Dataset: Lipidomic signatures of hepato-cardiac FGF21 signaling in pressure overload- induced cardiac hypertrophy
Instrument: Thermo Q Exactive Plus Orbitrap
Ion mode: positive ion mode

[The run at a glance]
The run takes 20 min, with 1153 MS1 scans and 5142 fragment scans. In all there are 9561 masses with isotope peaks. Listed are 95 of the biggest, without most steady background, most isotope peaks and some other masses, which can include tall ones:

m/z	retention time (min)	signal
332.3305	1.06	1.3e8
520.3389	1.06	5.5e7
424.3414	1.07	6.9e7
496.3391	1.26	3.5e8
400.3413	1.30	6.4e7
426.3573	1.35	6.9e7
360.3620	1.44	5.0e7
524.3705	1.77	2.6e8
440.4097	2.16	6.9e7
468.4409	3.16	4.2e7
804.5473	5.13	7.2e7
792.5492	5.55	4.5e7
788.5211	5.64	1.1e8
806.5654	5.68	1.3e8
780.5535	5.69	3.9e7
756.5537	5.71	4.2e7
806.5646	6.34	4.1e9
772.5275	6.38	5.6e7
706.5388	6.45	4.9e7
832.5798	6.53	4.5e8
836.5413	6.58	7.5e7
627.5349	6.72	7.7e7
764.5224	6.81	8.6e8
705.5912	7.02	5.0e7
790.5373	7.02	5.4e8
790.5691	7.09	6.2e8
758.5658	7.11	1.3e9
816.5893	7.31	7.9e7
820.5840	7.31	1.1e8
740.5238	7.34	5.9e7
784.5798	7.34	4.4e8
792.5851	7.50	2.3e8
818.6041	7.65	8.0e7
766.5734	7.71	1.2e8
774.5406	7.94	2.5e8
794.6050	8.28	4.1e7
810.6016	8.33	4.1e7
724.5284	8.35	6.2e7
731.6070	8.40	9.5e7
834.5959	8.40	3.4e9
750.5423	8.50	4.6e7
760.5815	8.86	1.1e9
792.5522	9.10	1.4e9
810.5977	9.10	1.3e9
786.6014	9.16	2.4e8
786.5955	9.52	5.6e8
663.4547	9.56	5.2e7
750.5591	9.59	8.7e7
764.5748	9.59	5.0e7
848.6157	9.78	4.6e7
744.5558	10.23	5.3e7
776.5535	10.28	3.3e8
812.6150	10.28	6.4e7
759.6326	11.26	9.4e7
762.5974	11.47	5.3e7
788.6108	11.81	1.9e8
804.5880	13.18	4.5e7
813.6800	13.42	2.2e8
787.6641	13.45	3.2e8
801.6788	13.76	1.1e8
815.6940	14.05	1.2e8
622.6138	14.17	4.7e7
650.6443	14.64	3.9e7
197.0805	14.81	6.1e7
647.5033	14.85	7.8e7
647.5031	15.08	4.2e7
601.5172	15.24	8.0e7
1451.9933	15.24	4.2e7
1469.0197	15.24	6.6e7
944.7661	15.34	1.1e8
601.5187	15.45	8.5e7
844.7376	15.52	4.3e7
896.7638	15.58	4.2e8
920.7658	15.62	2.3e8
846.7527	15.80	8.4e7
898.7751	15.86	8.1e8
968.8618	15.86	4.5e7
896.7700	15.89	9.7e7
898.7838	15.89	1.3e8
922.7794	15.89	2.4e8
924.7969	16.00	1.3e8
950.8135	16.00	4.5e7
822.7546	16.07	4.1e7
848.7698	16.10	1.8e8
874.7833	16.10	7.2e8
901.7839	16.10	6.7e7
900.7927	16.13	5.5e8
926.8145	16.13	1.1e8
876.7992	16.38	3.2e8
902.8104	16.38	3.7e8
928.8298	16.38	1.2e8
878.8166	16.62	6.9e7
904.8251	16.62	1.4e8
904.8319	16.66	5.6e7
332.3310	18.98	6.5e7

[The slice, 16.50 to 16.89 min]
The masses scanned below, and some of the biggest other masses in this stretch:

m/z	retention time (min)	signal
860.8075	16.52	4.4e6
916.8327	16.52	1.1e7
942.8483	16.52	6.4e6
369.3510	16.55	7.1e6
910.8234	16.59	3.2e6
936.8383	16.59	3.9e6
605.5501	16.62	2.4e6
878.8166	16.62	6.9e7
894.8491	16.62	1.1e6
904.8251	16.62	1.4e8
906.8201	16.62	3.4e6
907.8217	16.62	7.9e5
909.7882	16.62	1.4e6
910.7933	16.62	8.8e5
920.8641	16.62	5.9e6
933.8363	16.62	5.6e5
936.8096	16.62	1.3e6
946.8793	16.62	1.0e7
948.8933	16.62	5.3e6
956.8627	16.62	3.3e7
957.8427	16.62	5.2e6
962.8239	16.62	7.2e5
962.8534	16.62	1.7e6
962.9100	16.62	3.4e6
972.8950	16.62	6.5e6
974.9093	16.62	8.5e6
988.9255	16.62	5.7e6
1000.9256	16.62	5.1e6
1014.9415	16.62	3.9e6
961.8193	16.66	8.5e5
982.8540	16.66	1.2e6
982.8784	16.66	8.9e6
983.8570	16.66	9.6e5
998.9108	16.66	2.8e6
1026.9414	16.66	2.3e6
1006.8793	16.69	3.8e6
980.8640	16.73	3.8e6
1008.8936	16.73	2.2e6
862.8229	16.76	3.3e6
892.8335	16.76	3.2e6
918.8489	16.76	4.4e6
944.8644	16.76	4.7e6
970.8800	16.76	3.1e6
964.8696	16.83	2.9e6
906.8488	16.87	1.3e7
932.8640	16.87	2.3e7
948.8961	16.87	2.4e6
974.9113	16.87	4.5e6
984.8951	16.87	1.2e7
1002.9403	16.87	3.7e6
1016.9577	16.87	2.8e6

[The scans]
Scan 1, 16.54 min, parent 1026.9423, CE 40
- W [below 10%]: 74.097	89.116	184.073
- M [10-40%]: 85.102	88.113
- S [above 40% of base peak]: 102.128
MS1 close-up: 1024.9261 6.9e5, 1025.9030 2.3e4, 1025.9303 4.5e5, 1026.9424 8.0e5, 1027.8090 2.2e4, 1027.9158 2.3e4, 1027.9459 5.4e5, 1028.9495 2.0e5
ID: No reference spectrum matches. No formula scored well. By mass alone: 102.128 C6H16N+, 88.113 C5H14N+, 85.102 C6H13+.

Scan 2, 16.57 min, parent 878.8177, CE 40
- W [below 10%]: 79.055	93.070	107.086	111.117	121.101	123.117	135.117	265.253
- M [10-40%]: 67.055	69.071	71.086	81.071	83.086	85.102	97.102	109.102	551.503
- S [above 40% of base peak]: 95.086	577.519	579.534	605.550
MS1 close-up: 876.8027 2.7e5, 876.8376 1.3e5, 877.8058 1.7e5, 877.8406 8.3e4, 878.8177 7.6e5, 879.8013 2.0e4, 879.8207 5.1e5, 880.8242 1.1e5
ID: triacylglycerol; TG 52:1; C55H104O6; [M+NH4]+. Only the total of carbons and double bonds is known.
Assigned peaks:
- m/z 605.550 C39H73O4+
- m/z 579.534 C37H71O4+
- m/z 577.519 C37H69O4+
- m/z 551.503 C35H67O4+
- m/z 135.117 C10H15+
- m/z 123.117 C9H15+
- m/z 121.101 C9H13+
- m/z 111.117 C8H15+
- m/z 109.102 C8H13+
- m/z 107.086 C8H11+
- m/z 97.102 C7H13+
- m/z 95.086 C7H11+
- m/z 93.070 C7H9+
- m/z 85.102 C6H13+
- m/z 83.086 C6H11+
- m/z 81.071 C6H9+
- m/z 79.055 C6H7+
- m/z 71.086 C5H11+
- m/z 69.071 C5H9+
- m/z 67.055 C5H7+

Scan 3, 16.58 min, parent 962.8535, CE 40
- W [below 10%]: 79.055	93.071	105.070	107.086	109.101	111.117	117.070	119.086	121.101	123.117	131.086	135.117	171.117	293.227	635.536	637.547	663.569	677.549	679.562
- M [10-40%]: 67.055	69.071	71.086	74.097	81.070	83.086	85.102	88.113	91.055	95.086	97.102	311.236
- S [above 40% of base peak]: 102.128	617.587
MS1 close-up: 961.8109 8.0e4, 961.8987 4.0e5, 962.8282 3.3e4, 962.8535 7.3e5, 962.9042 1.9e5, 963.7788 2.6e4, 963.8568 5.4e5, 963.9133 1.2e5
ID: Best ion formula, uncertain: C63H112NO5+. Estimated probability 0.56.
Assigned peaks:
- m/z 663.569 C45H75O3+
- m/z 617.587 C41H77O3+
- m/z 311.236 C22H31O+
- m/z 293.227 C22H29+
- m/z 131.086 C10H11+
- m/z 121.101 C9H13+
- m/z 119.086 C9H11+
- m/z 117.070 C9H9+
- m/z 111.117 C8H15+
- m/z 109.101 C8H13+
- m/z 107.086 C8H11+
- m/z 105.070 C8H9+
- m/z 97.102 C7H13+
- m/z 95.086 C7H11+
- m/z 93.071 C7H9+
- m/z 91.055 C7H7+
- m/z 85.102 C6H13+
- m/z 83.086 C6H11+
- m/z 81.070 C6H9+
- m/z 79.055 C6H7+
- m/z 71.086 C5H11+
- m/z 69.071 C5H9+
- m/z 67.055 C5H7+

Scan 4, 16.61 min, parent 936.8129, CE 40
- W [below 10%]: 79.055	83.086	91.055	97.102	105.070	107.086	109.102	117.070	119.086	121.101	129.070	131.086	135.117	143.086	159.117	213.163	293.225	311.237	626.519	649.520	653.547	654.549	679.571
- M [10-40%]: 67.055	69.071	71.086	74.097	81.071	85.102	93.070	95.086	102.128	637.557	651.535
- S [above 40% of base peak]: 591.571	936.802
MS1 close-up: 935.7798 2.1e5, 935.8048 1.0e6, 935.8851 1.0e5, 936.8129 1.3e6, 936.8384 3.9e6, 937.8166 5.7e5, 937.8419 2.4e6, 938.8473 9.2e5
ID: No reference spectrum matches. No formula scored well. By mass alone: 135.117 C10H15+, 131.086 C10H11+, 129.070 C10H9+, 121.101 C9H13+, 119.086 C9H11+, 117.070 C9H9+, 109.102 C8H13+, 107.086 C8H11+, 105.070 C8H9+, 102.128 C6H16N+, 97.102 C7H13+, 95.086 C7H11+, 93.070 C7H9+, 91.055 C7H7+, 85.102 C6H13+, 83.086 C6H11+, 81.071 C6H9+, 79.055 C6H7+, 74.097 C4H12N+, 71.086 C5H11+, 69.071 C5H9+, 67.055 C5H7+. The spectrum may be mixed.

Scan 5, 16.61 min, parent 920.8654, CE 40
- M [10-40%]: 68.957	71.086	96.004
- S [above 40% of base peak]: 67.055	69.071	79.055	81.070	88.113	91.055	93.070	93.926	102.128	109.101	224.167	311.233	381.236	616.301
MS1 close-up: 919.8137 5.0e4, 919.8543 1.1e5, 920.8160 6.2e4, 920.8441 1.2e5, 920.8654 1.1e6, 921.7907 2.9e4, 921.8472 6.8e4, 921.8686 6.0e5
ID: Best ion formula, uncertain: C58H114NO6+. Estimated probability 0.73.
Assigned peaks:
- m/z 109.101 C8H13+
- m/z 93.070 C7H9+
- m/z 91.055 C7H7+
- m/z 81.070 C6H9+
- m/z 79.055 C6H7+
- m/z 71.086 C5H11+
- m/z 69.071 C5H9+
- m/z 67.055 C5H7+

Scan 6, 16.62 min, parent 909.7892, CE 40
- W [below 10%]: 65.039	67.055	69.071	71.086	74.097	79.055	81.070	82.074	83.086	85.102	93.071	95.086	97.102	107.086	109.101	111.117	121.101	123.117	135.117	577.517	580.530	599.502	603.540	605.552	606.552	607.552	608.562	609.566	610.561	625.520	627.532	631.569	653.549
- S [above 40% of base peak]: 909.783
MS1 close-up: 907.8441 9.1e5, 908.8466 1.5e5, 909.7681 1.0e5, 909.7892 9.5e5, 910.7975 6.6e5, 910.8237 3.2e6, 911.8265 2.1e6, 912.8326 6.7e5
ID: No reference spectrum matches. No formula scored well. By mass alone: 135.117 C10H15+, 123.117 C9H15+, 121.101 C9H13+, 111.117 C8H15+, 109.101 C8H13+, 107.086 C8H11+, 97.102 C7H13+, 95.086 C7H11+, 93.071 C7H9+, 85.102 C6H13+, 83.086 C6H11+, 81.070 C6H9+, 79.055 C6H7+, 74.097 C4H12N+, 71.086 C5H11+, 69.071 C5H9+, 67.055 C5H7+, 65.039 C5H5+.

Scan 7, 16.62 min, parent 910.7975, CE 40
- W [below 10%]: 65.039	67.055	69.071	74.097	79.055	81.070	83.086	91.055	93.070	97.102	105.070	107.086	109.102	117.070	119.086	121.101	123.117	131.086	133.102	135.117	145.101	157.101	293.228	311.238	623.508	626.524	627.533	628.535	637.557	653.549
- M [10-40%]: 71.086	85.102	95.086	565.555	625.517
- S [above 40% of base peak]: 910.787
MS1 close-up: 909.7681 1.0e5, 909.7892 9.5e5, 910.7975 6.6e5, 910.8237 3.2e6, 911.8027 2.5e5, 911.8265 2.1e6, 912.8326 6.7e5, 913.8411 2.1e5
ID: Best ion formula, uncertain: C57H106NaO6+. The spectrum may be mixed.

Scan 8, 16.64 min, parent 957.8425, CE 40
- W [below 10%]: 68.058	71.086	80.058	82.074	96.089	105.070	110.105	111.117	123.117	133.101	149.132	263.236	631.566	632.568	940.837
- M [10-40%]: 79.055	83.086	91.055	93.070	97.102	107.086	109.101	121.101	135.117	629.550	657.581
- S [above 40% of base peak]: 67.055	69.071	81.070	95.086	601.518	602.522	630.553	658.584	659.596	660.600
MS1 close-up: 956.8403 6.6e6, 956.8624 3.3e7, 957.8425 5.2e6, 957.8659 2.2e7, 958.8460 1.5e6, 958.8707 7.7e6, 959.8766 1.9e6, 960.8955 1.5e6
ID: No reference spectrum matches. No formula scored well. By mass alone: 149.132 C11H17+, 135.117 C10H15+, 123.117 C9H15+, 121.101 C9H13+, 111.117 C8H15+, 109.101 C8H13+, 107.086 C8H11+, 105.070 C8H9+, 97.102 C7H13+, 95.086 C7H11+, 93.070 C7H9+, 91.055 C7H7+, 83.086 C6H11+, 81.070 C6H9+, 79.055 C6H7+, 71.086 C5H11+, 69.071 C5H9+, 67.055 C5H7+. The spectrum may be mixed.

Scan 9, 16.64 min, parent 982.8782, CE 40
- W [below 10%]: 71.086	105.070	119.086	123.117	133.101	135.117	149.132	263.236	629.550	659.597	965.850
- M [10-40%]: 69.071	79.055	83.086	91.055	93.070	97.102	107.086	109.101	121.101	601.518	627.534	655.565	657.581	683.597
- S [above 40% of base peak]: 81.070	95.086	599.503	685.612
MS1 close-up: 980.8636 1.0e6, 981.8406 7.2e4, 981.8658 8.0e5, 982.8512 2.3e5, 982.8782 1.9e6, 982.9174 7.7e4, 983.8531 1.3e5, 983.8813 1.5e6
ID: triacylglycerol; TG 60:5; C63H112O6; [M+NH4]+. Sum composition; the individual chains are not resolved.
Assigned peaks:
- m/z 965.850 C63H113O6+ loss of NH3
- m/z 685.612 C45H81O4+
- m/z 683.597 C45H79O4+
- m/z 657.581 C43H77O4+
- m/z 655.565 C43H75O4+
- m/z 629.550 C41H73O4+
- m/z 627.534 C41H71O4+
- m/z 601.518 C39H69O4+
- m/z 599.503 C39H67O4+
- m/z 263.236 C18H31O+
- m/z 135.117 C10H15+
- m/z 133.101 C10H13+
- m/z 123.117 C9H15+
- m/z 121.101 C9H13+
- m/z 119.086 C9H11+
- m/z 109.101 C8H13+
- m/z 107.086 C8H11+
- m/z 105.070 C8H9+
- m/z 97.102 C7H13+
- m/z 95.086 C7H11+
- m/z 93.070 C7H9+
- m/z 91.055 C7H7+
- m/z 83.086 C6H11+
- m/z 81.070 C6H9+
- m/z 79.055 C6H7+
- m/z 69.071 C5H9+

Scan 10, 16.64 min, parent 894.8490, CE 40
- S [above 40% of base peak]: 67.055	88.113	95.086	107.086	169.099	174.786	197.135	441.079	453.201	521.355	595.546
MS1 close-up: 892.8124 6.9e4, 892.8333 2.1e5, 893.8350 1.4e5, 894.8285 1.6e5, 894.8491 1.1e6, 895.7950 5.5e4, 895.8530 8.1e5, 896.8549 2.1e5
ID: Best ion formula, uncertain: C56H112NO6+.

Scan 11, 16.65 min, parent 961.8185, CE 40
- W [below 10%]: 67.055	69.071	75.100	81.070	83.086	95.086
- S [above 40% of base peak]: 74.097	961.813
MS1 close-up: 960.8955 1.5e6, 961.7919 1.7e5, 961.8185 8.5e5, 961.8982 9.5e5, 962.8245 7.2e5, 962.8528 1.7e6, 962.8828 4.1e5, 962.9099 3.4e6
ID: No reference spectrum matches. No formula scored well. By mass alone: 95.086 C7H11+, 81.070 C6H9+, 74.097 C4H12N+, 69.071 C5H9+, 67.055 C5H7+. The spectrum may be mixed.

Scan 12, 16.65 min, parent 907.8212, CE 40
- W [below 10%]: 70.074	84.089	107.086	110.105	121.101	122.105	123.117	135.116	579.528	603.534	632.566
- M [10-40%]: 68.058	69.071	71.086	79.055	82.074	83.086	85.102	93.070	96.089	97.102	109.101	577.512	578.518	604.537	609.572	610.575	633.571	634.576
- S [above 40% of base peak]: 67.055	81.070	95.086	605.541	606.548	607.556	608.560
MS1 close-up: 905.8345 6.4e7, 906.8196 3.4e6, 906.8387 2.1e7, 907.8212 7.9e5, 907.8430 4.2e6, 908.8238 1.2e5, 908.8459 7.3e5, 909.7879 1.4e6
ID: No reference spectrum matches. No formula scored well. By mass alone: 123.117 C9H15+, 121.101 C9H13+, 109.101 C8H13+, 107.086 C8H11+, 97.102 C7H13+, 95.086 C7H11+, 93.070 C7H9+, 85.102 C6H13+, 83.086 C6H11+, 81.070 C6H9+, 79.055 C6H7+, 71.086 C5H11+, 69.071 C5H9+, 67.055 C5H7+. The spectrum may be mixed.

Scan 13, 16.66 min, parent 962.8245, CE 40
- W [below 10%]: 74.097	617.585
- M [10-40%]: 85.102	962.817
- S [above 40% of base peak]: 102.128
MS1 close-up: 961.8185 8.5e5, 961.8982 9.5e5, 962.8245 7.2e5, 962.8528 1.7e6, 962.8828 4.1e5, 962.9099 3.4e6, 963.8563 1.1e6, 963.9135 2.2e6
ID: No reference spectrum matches. No formula scored well. By mass alone: 102.128 C6H16N+, 85.102 C6H13+, 74.097 C4H12N+. The spectrum may be mixed.

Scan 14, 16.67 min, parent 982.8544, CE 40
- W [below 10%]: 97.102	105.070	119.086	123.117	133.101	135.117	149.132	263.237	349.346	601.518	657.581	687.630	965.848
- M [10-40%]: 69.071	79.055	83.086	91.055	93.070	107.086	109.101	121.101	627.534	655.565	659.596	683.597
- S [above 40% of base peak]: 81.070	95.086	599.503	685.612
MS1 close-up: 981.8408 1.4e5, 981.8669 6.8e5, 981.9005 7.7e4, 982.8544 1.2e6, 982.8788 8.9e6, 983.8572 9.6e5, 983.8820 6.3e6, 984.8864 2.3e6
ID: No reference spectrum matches. No formula scored well. By mass alone: 135.117 C10H15+, 133.101 C10H13+, 123.117 C9H15+, 121.101 C9H13+, 109.101 C8H13+, 107.086 C8H11+, 105.070 C8H9+, 97.102 C7H13+, 95.086 C7H11+, 93.070 C7H9+, 91.055 C7H7+, 83.086 C6H11+, 81.070 C6H9+, 79.055 C6H7+, 69.071 C5H9+. The spectrum may be mixed.

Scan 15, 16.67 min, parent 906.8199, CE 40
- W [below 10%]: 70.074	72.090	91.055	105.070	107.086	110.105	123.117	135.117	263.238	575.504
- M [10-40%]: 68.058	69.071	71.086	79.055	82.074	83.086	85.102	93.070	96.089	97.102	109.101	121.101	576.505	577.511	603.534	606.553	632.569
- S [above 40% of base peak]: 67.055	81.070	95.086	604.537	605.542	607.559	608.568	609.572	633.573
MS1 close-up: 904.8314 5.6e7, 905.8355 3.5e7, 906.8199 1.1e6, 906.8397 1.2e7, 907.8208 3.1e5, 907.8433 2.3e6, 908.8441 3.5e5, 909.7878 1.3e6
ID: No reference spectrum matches. No formula scored well. By mass alone: 123.117 C9H15+, 121.101 C9H13+, 109.101 C8H13+, 107.086 C8H11+, 97.102 C7H13+, 95.086 C7H11+, 93.070 C7H9+, 91.055 C7H7+, 85.102 C6H13+, 83.086 C6H11+, 81.070 C6H9+, 79.055 C6H7+, 71.086 C5H11+, 69.071 C5H9+, 67.055 C5H7+. The spectrum may be mixed.

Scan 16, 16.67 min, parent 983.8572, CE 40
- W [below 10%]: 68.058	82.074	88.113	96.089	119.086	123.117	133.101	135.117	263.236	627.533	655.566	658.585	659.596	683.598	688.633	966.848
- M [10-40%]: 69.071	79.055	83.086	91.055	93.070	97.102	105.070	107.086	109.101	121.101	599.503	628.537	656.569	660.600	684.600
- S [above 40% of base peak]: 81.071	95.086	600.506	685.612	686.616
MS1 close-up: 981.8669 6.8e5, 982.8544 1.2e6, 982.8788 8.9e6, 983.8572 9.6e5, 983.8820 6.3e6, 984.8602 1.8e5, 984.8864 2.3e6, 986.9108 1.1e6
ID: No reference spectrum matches. No formula scored well. By mass alone: 135.117 C10H15+, 133.101 C10H13+, 123.117 C9H15+, 121.101 C9H13+, 119.086 C9H11+, 109.101 C8H13+, 107.086 C8H11+, 105.070 C8H9+, 97.102 C7H13+, 95.086 C7H11+, 93.070 C7H9+, 91.055 C7H7+, 88.113 C5H14N+, 83.086 C6H11+, 81.071 C6H9+, 79.055 C6H7+, 69.071 C5H9+. The spectrum may be mixed.

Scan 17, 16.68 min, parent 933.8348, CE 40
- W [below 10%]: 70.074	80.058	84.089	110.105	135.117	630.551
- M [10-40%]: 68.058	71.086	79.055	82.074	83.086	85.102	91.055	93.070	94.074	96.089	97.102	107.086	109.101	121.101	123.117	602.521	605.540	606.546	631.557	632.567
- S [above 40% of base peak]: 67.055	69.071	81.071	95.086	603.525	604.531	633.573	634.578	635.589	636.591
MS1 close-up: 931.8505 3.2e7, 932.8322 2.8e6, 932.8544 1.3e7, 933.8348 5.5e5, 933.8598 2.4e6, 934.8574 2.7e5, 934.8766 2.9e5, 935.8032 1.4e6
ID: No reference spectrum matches. No formula scored well. By mass alone: 135.117 C10H15+, 123.117 C9H15+, 121.101 C9H13+, 109.101 C8H13+, 107.086 C8H11+, 97.102 C7H13+, 95.086 C7H11+, 93.070 C7H9+, 91.055 C7H7+, 85.102 C6H13+, 83.086 C6H11+, 81.071 C6H9+, 79.055 C6H7+, 71.086 C5H11+, 69.071 C5H9+, 67.055 C5H7+. The spectrum may be mixed.

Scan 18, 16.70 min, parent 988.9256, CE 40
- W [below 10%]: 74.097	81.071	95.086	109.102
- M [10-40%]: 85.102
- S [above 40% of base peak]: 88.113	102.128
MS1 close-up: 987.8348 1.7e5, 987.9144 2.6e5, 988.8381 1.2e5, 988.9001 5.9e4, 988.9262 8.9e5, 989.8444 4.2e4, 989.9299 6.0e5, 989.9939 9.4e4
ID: Composition C63H122NO6+; not identified further. Estimated probability 0.97.
Assigned peaks:
- m/z 85.102 C6H13+

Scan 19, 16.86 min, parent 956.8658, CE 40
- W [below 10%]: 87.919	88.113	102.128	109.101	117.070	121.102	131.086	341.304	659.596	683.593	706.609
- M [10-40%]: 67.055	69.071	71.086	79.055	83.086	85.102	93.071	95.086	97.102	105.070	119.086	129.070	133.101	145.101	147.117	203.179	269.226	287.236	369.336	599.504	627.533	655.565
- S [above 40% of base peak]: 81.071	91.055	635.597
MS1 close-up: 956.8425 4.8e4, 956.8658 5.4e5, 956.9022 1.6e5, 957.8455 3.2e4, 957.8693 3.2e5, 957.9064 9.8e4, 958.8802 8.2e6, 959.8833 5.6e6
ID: Lipid: TG 58:4 (C61H110O6, [M+NH4]+).
Assigned peaks:
- m/z 659.596 C43H79O4+
- m/z 655.565 C43H75O4+
- m/z 635.597 C41H79O4+
- m/z 627.533 C41H71O4+
- m/z 599.504 C39H67O4+
- m/z 369.336 C23H45O3+
- m/z 341.304 C21H41O3+
- m/z 287.236 C20H31O+
- m/z 269.226 C20H29+
- m/z 203.179 C15H23+
- m/z 147.117 C11H15+
- m/z 145.101 C11H13+
- m/z 133.101 C10H13+
- m/z 131.086 C10H11+
- m/z 129.070 C10H9+
- m/z 121.102 C9H13+
- m/z 119.086 C9H11+
- m/z 117.070 C9H9+
- m/z 109.101 C8H13+
- m/z 105.070 C8H9+
- m/z 102.128 C6H16N+
- m/z 97.102 C7H13+
- m/z 95.086 C7H11+
- m/z 93.071 C7H9+
- m/z 91.055 C7H7+
- m/z 88.113 C5H14N+
- m/z 85.102 C6H13+
- m/z 83.086 C6H11+
- m/z 81.071 C6H9+
- m/z 79.055 C6H7+
- m/z 71.086 C5H11+
- m/z 69.071 C5H9+
- m/z 67.055 C5H7+

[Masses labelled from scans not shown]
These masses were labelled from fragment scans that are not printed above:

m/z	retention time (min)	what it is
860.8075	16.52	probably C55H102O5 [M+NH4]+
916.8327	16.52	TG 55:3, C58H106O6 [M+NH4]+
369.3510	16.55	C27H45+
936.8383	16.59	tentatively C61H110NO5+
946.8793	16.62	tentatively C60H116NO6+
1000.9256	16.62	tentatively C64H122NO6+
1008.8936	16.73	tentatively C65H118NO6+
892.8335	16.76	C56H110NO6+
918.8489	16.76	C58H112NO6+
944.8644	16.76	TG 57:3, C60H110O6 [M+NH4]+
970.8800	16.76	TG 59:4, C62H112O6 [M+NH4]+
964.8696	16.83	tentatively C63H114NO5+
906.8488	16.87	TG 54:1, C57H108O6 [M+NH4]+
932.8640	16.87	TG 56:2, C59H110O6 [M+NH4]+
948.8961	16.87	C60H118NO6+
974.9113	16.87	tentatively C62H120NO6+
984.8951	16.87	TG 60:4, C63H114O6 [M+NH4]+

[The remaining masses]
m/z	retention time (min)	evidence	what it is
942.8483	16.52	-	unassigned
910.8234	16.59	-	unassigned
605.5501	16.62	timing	probably an in-source fragment of the molecule that gives 878.8166 (TG 52:1)
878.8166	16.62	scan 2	TG 52:1, C55H104O6 [M+NH4]+
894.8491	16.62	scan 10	tentatively C56H112NO6+
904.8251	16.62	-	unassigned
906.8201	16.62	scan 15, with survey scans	probably an isotope peak of 904.8251
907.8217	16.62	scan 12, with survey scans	probably an isotope peak of 904.8251
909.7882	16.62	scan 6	unassigned
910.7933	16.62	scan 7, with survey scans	probably an isotope peak of 909.7882
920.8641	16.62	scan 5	tentatively C58H114NO6+
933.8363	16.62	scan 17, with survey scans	probably an isotope peak of 932.8331
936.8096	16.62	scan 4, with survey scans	probably an isotope peak of 935.8036
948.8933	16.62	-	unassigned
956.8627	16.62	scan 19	TG 58:4, C61H110O6 [M+NH4]+
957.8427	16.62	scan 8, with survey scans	probably an isotope peak of 956.8403
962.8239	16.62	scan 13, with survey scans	probably an isotope peak of 961.8193
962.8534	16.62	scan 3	tentatively C63H112NO5+
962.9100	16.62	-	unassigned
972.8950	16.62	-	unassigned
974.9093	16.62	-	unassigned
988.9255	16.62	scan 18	C63H122NO6+
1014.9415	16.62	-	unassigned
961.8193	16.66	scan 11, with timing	probably [M+Na]+ of the molecule that gives 956.8627 (TG 58:4)
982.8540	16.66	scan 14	unassigned
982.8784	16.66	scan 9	TG 60:5, C63H112O6 [M+NH4]+
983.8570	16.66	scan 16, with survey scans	probably an isotope peak of 982.8540
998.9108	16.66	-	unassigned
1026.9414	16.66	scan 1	unassigned
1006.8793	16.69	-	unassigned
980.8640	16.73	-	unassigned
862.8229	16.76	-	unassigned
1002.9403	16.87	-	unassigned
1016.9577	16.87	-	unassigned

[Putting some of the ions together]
- At 16.62 min, 2 masses probably come from one molecule, TG 52:1 (C55H104O6): 878.8166 [M+NH4]+ and 605.5501 fragment.
- At 16.62 min, 2 masses probably come from one molecule, TG 58:4 (C61H110O6): 956.8627 [M+NH4]+ and 961.8193 [M+Na]+.